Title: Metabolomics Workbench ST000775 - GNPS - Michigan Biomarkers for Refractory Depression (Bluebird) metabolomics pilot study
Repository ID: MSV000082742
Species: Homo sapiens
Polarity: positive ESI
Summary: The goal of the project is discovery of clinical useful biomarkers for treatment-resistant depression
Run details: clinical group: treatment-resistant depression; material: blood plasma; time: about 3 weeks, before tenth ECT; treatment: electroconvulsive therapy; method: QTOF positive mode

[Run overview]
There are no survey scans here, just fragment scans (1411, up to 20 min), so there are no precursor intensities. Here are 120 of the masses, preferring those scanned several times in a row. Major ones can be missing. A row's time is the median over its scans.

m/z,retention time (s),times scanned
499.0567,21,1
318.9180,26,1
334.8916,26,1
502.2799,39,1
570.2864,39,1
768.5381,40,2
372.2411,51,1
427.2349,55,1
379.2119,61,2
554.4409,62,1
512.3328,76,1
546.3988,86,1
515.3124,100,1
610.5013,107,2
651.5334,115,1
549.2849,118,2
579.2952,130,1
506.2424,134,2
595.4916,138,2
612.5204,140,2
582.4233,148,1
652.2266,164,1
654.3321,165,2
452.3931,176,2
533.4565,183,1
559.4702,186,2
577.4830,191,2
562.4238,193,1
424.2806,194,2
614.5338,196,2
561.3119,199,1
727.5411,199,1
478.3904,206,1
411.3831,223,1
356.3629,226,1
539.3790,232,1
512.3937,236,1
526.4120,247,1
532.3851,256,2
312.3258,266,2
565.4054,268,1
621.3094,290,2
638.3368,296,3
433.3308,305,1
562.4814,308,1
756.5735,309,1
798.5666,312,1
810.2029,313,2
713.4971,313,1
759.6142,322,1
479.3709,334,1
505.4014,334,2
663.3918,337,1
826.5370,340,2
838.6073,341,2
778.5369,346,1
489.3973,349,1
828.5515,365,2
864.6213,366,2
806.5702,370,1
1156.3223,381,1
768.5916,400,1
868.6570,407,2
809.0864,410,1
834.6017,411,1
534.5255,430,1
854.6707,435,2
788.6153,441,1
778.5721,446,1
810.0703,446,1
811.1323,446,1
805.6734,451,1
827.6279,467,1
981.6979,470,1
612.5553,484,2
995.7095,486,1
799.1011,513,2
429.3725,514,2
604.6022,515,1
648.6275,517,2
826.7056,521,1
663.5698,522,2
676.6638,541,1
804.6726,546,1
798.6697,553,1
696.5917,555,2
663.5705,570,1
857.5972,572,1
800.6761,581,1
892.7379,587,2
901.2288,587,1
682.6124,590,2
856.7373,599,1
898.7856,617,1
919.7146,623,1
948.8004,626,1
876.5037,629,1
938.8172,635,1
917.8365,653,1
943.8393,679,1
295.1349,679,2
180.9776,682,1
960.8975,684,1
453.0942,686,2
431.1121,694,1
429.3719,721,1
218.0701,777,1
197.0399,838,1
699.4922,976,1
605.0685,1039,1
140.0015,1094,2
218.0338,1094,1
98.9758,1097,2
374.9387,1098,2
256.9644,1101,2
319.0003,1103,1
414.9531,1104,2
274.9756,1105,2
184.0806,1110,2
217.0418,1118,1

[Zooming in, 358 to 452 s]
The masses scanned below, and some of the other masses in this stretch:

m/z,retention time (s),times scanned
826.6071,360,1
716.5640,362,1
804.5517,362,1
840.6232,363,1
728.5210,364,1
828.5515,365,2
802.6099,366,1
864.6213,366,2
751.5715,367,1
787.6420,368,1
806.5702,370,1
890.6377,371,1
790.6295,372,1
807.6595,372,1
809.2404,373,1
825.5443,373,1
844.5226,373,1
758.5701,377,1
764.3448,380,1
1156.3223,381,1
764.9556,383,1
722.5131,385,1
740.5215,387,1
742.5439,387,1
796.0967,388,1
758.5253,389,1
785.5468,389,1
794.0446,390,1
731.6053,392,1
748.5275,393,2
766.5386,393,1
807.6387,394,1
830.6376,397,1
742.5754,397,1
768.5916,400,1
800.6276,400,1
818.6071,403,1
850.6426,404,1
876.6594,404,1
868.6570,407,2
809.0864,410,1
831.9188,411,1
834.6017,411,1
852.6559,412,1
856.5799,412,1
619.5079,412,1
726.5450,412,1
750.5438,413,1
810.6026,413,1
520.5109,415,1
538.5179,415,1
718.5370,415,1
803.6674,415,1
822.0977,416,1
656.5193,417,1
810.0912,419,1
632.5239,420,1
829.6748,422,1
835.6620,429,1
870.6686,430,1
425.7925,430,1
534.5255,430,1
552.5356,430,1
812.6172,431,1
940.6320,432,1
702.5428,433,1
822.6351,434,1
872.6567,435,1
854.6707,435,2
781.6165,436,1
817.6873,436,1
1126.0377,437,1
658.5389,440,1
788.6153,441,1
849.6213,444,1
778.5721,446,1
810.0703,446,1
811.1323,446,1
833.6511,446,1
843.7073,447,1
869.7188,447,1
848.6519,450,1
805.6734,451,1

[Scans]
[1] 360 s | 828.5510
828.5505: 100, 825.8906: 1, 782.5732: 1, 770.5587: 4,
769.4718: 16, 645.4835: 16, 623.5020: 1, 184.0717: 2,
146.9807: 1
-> Composition C46H80NNaO8P+; not identified further.

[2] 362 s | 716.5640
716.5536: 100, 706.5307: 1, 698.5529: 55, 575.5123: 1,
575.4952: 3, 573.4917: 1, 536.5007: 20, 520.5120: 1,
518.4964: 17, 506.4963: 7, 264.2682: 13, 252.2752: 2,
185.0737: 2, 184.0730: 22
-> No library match. No confident formula. Neutral losses: H2O to 698.5529, C6H12O6 to 536.5007.

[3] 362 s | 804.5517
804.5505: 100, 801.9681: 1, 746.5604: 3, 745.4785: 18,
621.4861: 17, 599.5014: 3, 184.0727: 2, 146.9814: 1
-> C44H80NNaO8P+; most likely C44H80NO8P as [M+Na]+. No structure assigned. Estimated probability 0.91. Class: Glycerophospholipids.
Fragment ions:
146.9814: C2H5NaO4P+
745.4785: C41H71NaO8P+ loss of C3H9N
804.5505: C44H80NNaO8P+ precursor

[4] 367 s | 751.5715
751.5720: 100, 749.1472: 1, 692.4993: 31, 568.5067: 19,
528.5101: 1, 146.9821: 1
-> Lipid SM 36:2;O2 (C41H81N2O6P, [M+Na]+); chains and positions are not fixed. Estimated probability 1.00.
Fragment ions:
692.4993: C38H72NNaO6P+ loss of C3H9N
751.5720: C41H81N2NaO6P+ precursor

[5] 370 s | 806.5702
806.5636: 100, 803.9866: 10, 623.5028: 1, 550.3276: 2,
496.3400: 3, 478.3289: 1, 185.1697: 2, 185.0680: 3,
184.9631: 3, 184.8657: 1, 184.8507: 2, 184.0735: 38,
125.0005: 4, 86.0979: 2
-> phosphatidylcholine; PC 38:6; C46H80NO8P; [M+H]+.
Fragment ions:
125.0005: C2H6O4P+
184.0735: C5H15NO4P+
496.3400: C24H51NO7P+
550.3276: C30H49NO6P+
806.5636: C46H81NO8P+ precursor

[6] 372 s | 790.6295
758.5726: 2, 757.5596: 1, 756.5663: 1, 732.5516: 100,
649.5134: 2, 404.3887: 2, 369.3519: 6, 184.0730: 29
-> Composition C44H89NO8P+; not identified further. Estimated probability 0.93.
Fragment ions:
184.0730: C5H15NO4P+
369.3519: C27H45+
732.5516: C40H79NO8P+ loss of C4H10

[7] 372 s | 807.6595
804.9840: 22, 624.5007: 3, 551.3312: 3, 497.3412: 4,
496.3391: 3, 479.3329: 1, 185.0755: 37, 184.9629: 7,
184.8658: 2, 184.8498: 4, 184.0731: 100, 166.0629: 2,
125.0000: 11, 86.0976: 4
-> Lipid PC 36:0 (C44H88NO8P, [M+NH4]+); chains and positions are not fixed. Estimated probability 0.90.
Fragment ions:
125.0000: C2H6O4P+
184.0731: C5H15NO4P+

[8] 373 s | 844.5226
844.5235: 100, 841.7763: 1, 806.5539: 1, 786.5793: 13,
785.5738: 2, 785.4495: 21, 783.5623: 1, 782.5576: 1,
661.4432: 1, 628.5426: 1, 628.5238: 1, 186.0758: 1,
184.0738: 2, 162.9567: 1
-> Elutes with scan 5, and together they fit one molecule, C46H80NO8P, as [M+H]+ there and [M+K]+ here. Probably PC 38:6, C46H80NO8P, as [M+K]+. This ion alone may not settle the call. Estimated probability 0.71.
Fragment ions:
162.9567: C2H5KO4P+
785.4495: C43H71KO8P+ loss of C3H9N
844.5235: C46H80KNO8P+ precursor

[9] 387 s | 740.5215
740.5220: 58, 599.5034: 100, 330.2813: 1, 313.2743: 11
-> Composition C41H75NO8P+; not identified further. Estimated probability 1.00.
Fragment ions:
313.2743: C19H37O3+
599.5034: C39H67O4+
740.5220: C41H75NO8P+ precursor

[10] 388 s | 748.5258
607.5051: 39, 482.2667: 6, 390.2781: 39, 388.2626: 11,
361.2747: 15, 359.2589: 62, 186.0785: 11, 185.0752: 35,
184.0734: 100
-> Composition C43H75NO7P+; not identified further. Estimated probability 1.00.
Fragment ions:
184.0734: C5H15NO4P+
359.2589: C23H35O3+
361.2747: C23H37O3+
482.2667: C25H41NO6P+

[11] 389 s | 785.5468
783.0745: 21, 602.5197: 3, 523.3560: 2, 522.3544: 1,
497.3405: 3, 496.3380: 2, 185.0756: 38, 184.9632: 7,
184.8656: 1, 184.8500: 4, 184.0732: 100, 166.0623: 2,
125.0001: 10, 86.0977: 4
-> Tentative composition C42H78N2O9P+. Estimated probability 0.77.
Fragment ions:
125.0001: C2H6O4P+
184.0732: C5H15NO4P+

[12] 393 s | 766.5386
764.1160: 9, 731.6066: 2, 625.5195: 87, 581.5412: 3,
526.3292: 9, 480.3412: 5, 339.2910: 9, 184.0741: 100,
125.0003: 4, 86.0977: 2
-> Composition C43H77NO8P+; not identified further. Estimated probability 1.00.
Fragment ions:
125.0003: C2H6O4P+
184.0741: C5H15NO4P+
339.2910: C21H39O3+
526.3292: C28H49NO6P+
625.5195: C41H69O4+

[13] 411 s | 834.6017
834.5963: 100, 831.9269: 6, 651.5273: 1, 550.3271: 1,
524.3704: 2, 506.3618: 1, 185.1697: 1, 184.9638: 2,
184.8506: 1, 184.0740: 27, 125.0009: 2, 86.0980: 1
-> [M+H]+ of PC 40:6, C48H84NO8P (rule-based lipid annotation).
Fragment ions:
125.0009: C2H6O4P+
184.0740: C5H15NO4P+
524.3704: C26H55NO7P+
834.5963: C48H85NO8P+ precursor

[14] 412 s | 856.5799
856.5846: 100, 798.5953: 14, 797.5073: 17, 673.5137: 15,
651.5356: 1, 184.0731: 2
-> Appears at about the same time as scan 13, and together they fit one molecule, C48H84NO8P, as [M+H]+ there and [M+Na]+ here. That would make the ion C48H84NNaO8P+.
Fragment ions:
797.5073: C45H75NaO8P+ loss of C3H9N
856.5846: C48H84NNaO8P+ precursor

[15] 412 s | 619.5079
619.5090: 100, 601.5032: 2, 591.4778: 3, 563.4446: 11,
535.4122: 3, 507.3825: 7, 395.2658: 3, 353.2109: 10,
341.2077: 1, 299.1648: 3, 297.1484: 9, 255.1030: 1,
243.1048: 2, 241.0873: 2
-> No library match. No confident formula. Neutral losses: C2H4 to 591.4778, C4H8 to 563.4446.

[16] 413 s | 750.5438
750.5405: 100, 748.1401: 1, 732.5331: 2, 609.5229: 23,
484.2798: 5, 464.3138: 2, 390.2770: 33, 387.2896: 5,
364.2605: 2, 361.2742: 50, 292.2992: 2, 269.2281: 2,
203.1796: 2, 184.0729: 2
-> C43H77NO7P+; most likely C43H76NO7P as [M+H]+. No structure assigned. Estimated probability 0.99.
Fragment ions:
184.0729: C5H15NO4P+
203.1796: C15H23+
292.2992: C20H38N+
361.2742: C23H37O3+
387.2896: C25H39O3+
390.2770: C20H41NO4P+
732.5331: C43H75NO6P+ loss of H2O
750.5405: C43H77NO7P+ precursor

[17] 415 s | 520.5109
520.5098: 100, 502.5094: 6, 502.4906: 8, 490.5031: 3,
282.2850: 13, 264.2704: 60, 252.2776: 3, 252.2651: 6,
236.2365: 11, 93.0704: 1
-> Composition C34H66NO2+; not identified further. Estimated probability 1.00. Class: Sphingolipids.
Fragment ions:
236.2365: C16H30N+
264.2704: C18H34N+
520.5098: C34H66NO2+ precursor

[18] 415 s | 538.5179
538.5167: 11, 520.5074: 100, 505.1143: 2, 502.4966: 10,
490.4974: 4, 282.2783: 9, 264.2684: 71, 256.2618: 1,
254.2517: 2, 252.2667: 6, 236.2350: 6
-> [M+H]+ of Cer 18:1;O2/16:0, C34H67NO3 (rule-based lipid annotation).
Fragment ions:
264.2684: C18H34N+
282.2783: C18H36NO+
502.4966: C34H64NO+ loss of 2 H2O
520.5074: C34H66NO2+ loss of H2O
538.5167: C34H68NO3+ precursor

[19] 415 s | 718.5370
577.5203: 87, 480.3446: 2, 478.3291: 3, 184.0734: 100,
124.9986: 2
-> Composition C39H77NO8P+; not identified further. Estimated probability 0.99. Class: Glycerophospholipids.
Fragment ions:
184.0734: C5H15NO4P+
577.5203: C37H69O4+

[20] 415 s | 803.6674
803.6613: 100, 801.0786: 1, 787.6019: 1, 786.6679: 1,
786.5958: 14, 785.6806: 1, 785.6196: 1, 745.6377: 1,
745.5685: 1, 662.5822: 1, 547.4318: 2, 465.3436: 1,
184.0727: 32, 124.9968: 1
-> C45H92N2O7P+; most likely C45H91N2O7P as [M+H]+. No structure assigned. Estimated probability 0.73.
Fragment ions:
184.0727: C5H15NO4P+
803.6613: C45H92N2O7P+ precursor

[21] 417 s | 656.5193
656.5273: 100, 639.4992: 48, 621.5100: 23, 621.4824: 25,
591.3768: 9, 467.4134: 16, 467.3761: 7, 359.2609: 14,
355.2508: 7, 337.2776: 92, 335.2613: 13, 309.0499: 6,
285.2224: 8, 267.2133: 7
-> Composition C41H70NO5+; not identified further. Estimated probability 1.00. Class: Glycerolipids.
Fragment ions:
285.2224: C20H29O+
335.2613: C24H33N+•
337.2776: C24H35N+•
467.3761: C28H51O5+
467.4134: C32H53NO+•
621.5100: C41H67NO3+•
639.4992: C41H67O5+ loss of NH3
656.5273: C41H70NO5+ precursor

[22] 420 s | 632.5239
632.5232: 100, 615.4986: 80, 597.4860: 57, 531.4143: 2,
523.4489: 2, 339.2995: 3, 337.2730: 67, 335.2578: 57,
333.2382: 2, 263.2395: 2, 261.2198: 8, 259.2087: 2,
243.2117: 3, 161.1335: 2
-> Level 3: DG 18:2_18:3 | C39H66O5 | [M+NH4]+. Double-bond positions are not determined.
Fragment ions:
335.2578: C21H35O3+
337.2730: C21H37O3+
597.4860: C39H65O4+ loss of H2O + NH3
615.4986: C39H67O5+ loss of NH3
632.5232: C39H70NO5+ precursor

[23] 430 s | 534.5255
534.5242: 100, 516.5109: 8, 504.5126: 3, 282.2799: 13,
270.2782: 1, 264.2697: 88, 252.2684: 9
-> Composition C35H68NO2+; not identified further. Estimated probability 1.00.
Fragment ions:
252.2684: C17H34N+
264.2697: C18H34N+
282.2799: C18H36NO+
534.5242: C35H68NO2+ precursor

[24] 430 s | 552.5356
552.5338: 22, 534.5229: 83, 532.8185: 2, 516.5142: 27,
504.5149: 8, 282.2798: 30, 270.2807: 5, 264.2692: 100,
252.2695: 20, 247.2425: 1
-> [M+H]+ of Cer 18:1;O2/17:0, C35H69NO3 (rule-based lipid annotation). Double-bond positions are not determined.
Fragment ions:
252.2695: C17H34N+
264.2692: C18H34N+
270.2807: C17H36NO+
282.2798: C18H36NO+
504.5149: C34H66NO+ loss of CH4O2
516.5142: C35H66NO+ loss of 2 H2O
534.5229: C35H68NO2+ loss of H2O
552.5338: C35H70NO3+ precursor

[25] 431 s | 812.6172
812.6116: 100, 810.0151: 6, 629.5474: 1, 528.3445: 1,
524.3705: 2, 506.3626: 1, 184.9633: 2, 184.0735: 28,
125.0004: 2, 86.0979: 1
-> Fragments are those of a phosphatidylcholine. Mass fits PC 38:3, C46H86NO8P, as [M+H]+.
Fragment ions:
125.0004: C2H6O4P+
184.0735: C5H15NO4P+
524.3705: C26H55NO7P+
812.6116: C46H87NO8P+ precursor

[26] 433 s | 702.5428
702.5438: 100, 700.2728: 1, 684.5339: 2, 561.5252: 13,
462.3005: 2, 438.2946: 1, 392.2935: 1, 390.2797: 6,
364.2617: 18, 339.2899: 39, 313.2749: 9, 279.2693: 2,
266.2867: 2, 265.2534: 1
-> C39H77NO7P+; most likely C39H76NO7P as [M+H]+. No structure assigned. Estimated probability 1.00. Class: Glycerophospholipids.
Fragment ions:
279.2693: C19H35O+
313.2749: C19H37O3+
339.2899: C21H39O3+
364.2617: C18H39NO4P+
390.2797: C20H41NO4P+
462.3005: C23H45NO6P+
561.5252: C37H69O3+
684.5339: C39H75NO6P+ loss of H2O
702.5438: C39H77NO7P+ precursor

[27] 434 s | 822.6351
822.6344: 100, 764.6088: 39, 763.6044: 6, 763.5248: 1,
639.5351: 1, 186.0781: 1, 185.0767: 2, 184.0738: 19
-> Probably PC O-40:5, C48H88NO7P, as [M+H]+. Estimated probability 0.78.
Fragment ions:
184.0738: C5H15NO4P+
763.6044: C46H84O6P+ loss of C2H5NO
764.6088: C46H85O6P+•
822.6344: C48H89NO7P+ precursor

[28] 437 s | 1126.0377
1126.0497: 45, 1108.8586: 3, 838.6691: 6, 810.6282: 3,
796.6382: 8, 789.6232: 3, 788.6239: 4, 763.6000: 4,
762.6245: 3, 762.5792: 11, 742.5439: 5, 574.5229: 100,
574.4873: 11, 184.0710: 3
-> Tentative composition C70H138N2NaO6+. This ion alone may not settle the call. Some main peaks are unassigned, so the spectrum may be mixed.

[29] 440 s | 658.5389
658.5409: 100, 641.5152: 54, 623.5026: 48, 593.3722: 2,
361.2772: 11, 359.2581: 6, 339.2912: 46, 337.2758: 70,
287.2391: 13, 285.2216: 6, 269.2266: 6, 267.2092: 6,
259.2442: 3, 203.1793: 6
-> Tentative composition C41H72NO5+.
Fragment ions:
203.1793: C15H23+
269.2266: C20H29+
285.2216: C20H29O+
287.2391: C20H31O+
337.2758: C21H37O3+
339.2912: C21H39O3+
359.2581: C23H35O3+
361.2772: C26H35N+•
623.5026: C41H67O4+ loss of H2O + NH3
641.5152: C41H69O5+ loss of NH3
658.5409: C41H72NO5+ precursor

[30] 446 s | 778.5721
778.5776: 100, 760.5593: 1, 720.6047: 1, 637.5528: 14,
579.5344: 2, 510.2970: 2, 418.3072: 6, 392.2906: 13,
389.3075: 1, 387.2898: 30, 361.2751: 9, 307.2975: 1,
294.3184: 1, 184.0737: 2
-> Composition C45H81NO7P+; not identified further. Estimated probability 1.00. Class: Glycerophospholipids.
Fragment ions:
184.0737: C5H15NO4P+
361.2751: C23H37O3+
387.2898: C25H39O3+
392.2906: C24H40O4+•
418.3072: C22H45NO4P+
510.2970: C27H45NO6P+
579.5344: C37H71O4+
778.5776: C45H81NO7P+ precursor

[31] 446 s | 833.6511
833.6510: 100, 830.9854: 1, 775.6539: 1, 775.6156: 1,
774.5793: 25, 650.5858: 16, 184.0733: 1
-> Lipid SM 42:3;O2 (C47H91N2O6P, [M+Na]+); chains and positions are not fixed. Estimated probability 0.97.
Fragment ions:
774.5793: C44H82NNaO6P+ loss of C3H9N
833.6510: C47H91N2NaO6P+ precursor

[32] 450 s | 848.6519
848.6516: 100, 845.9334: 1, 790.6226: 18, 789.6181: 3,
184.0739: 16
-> Probably PC O-42:6, C50H90NO7P, as [M+H]+. This ion alone may not settle the call. Estimated probability 0.74.
Fragment ions:
184.0739: C5H15NO4P+
789.6181: C48H86O6P+ loss of C2H5NO
790.6226: C48H87O6P+•
848.6516: C50H91NO7P+ precursor

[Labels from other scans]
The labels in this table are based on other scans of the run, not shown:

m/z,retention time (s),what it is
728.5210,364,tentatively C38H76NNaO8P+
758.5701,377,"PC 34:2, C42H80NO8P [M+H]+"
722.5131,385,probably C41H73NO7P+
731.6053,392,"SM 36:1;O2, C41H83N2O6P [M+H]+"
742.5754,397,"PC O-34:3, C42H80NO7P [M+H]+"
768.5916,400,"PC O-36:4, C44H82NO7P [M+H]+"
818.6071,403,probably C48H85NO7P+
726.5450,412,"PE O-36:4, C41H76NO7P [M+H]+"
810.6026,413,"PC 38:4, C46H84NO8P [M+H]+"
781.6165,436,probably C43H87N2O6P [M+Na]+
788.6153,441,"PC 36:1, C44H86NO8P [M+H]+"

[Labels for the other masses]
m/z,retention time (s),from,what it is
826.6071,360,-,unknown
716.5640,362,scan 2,unknown
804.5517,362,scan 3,probably C44H80NO8P [M+Na]+
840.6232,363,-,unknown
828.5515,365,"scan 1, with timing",probably [M+Na]+ of the molecule that gives 806.5702 (PC 38:6)
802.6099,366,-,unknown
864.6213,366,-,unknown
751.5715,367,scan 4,"SM 36:2;O2, C41H81N2O6P [M+Na]+"
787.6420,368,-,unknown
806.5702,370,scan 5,"PC 38:6, C46H80NO8P [M+H]+"
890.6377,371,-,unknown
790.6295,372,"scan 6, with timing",probably [M+H]+ of the molecule that gives 807.6595 (PC 36:0)
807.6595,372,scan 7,"PC 36:0, C44H88NO8P [M+NH4]+"
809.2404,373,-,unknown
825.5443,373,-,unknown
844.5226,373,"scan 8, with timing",probably [M+K]+ of the molecule that gives 806.5702 (PC 38:6)
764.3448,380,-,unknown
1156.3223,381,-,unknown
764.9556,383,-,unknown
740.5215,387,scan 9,C41H75NO8P+
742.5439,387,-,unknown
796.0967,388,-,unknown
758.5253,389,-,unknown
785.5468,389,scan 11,tentatively C42H78N2O9P+
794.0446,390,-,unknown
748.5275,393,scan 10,C43H75NO7P+
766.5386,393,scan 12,C43H77NO8P+
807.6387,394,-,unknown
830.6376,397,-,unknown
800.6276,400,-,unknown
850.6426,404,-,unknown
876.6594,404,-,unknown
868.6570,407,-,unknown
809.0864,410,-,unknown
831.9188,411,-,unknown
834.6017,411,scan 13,"PC 40:6, C48H84NO8P [M+H]+"
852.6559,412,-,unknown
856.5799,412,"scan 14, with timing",probably [M+Na]+ of the molecule that gives 834.6017 (PC 40:6)
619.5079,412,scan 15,unknown
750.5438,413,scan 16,probably C43H76NO7P [M+H]+
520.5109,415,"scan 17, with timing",probably [M+H-H2O]+ of the molecule that gives 538.5179 (Cer 18:1;O2/16:0)
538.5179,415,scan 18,"Cer 18:1;O2/16:0, C34H67NO3 [M+H]+"
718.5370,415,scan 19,C39H77NO8P+
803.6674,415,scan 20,probably C45H91N2O7P [M+H]+
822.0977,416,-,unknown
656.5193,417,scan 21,C41H70NO5+
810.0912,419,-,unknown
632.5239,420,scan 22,"DG 18:2_18:3, C39H66O5 [M+NH4]+"
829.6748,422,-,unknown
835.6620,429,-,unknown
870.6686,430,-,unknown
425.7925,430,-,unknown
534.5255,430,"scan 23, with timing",probably [M+H-H2O]+ of the molecule that gives 552.5356 (Cer 18:1;O2/17:0)
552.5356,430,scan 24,"Cer 18:1;O2/17:0, C35H69NO3 [M+H]+"
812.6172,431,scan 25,"PC 38:3, C46H86NO8P [M+H]+"
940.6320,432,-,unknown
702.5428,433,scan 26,probably C39H76NO7P [M+H]+
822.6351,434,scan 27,"likely PC O-40:5, C48H88NO7P [M+H]+"
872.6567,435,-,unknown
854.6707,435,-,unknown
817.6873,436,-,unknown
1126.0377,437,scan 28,tentatively C70H138N2NaO6+ (the spectrum may be mixed)
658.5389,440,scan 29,tentatively C41H72NO5+
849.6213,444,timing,probably [M+K]+ of the molecule that gives 833.6511 (SM 42:3;O2)
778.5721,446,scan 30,C45H81NO7P+
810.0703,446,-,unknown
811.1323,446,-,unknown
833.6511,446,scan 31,"SM 42:3;O2, C47H91N2O6P [M+Na]+"
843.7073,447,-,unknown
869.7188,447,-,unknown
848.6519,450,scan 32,"likely PC O-42:6, C50H90NO7P [M+H]+"
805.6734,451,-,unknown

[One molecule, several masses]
- At 370 s, 3 masses probably come from one molecule, PC 38:6 (C46H80NO8P): 806.5702 [M+H]+, 828.5515 [M+Na]+ and 844.5226 [M+K]+.
- At 372 s, 2 masses probably come from one molecule, PC 36:0 (C44H88NO8P): 807.6595 [M+NH4]+ and 790.6295 [M+H]+.
- At 411 s, 2 masses probably come from one molecule, PC 40:6 (C48H84NO8P): 834.6017 [M+H]+ and 856.5799 [M+Na]+.
- At 415 s, 2 masses probably come from one molecule, Cer 18:1;O2/16:0 (C34H67NO3): 538.5179 [M+H]+ and 520.5109 [M+H-H2O]+.
- At 430 s, 2 masses probably come from one molecule, Cer 18:1;O2/17:0 (C35H69NO3): 552.5356 [M+H]+ and 534.5255 [M+H-H2O]+.
- At 446 s, 2 masses probably come from one molecule, SM 42:3;O2 (C47H91N2O6P): 833.6511 [M+Na]+ and 849.6213 [M+K]+.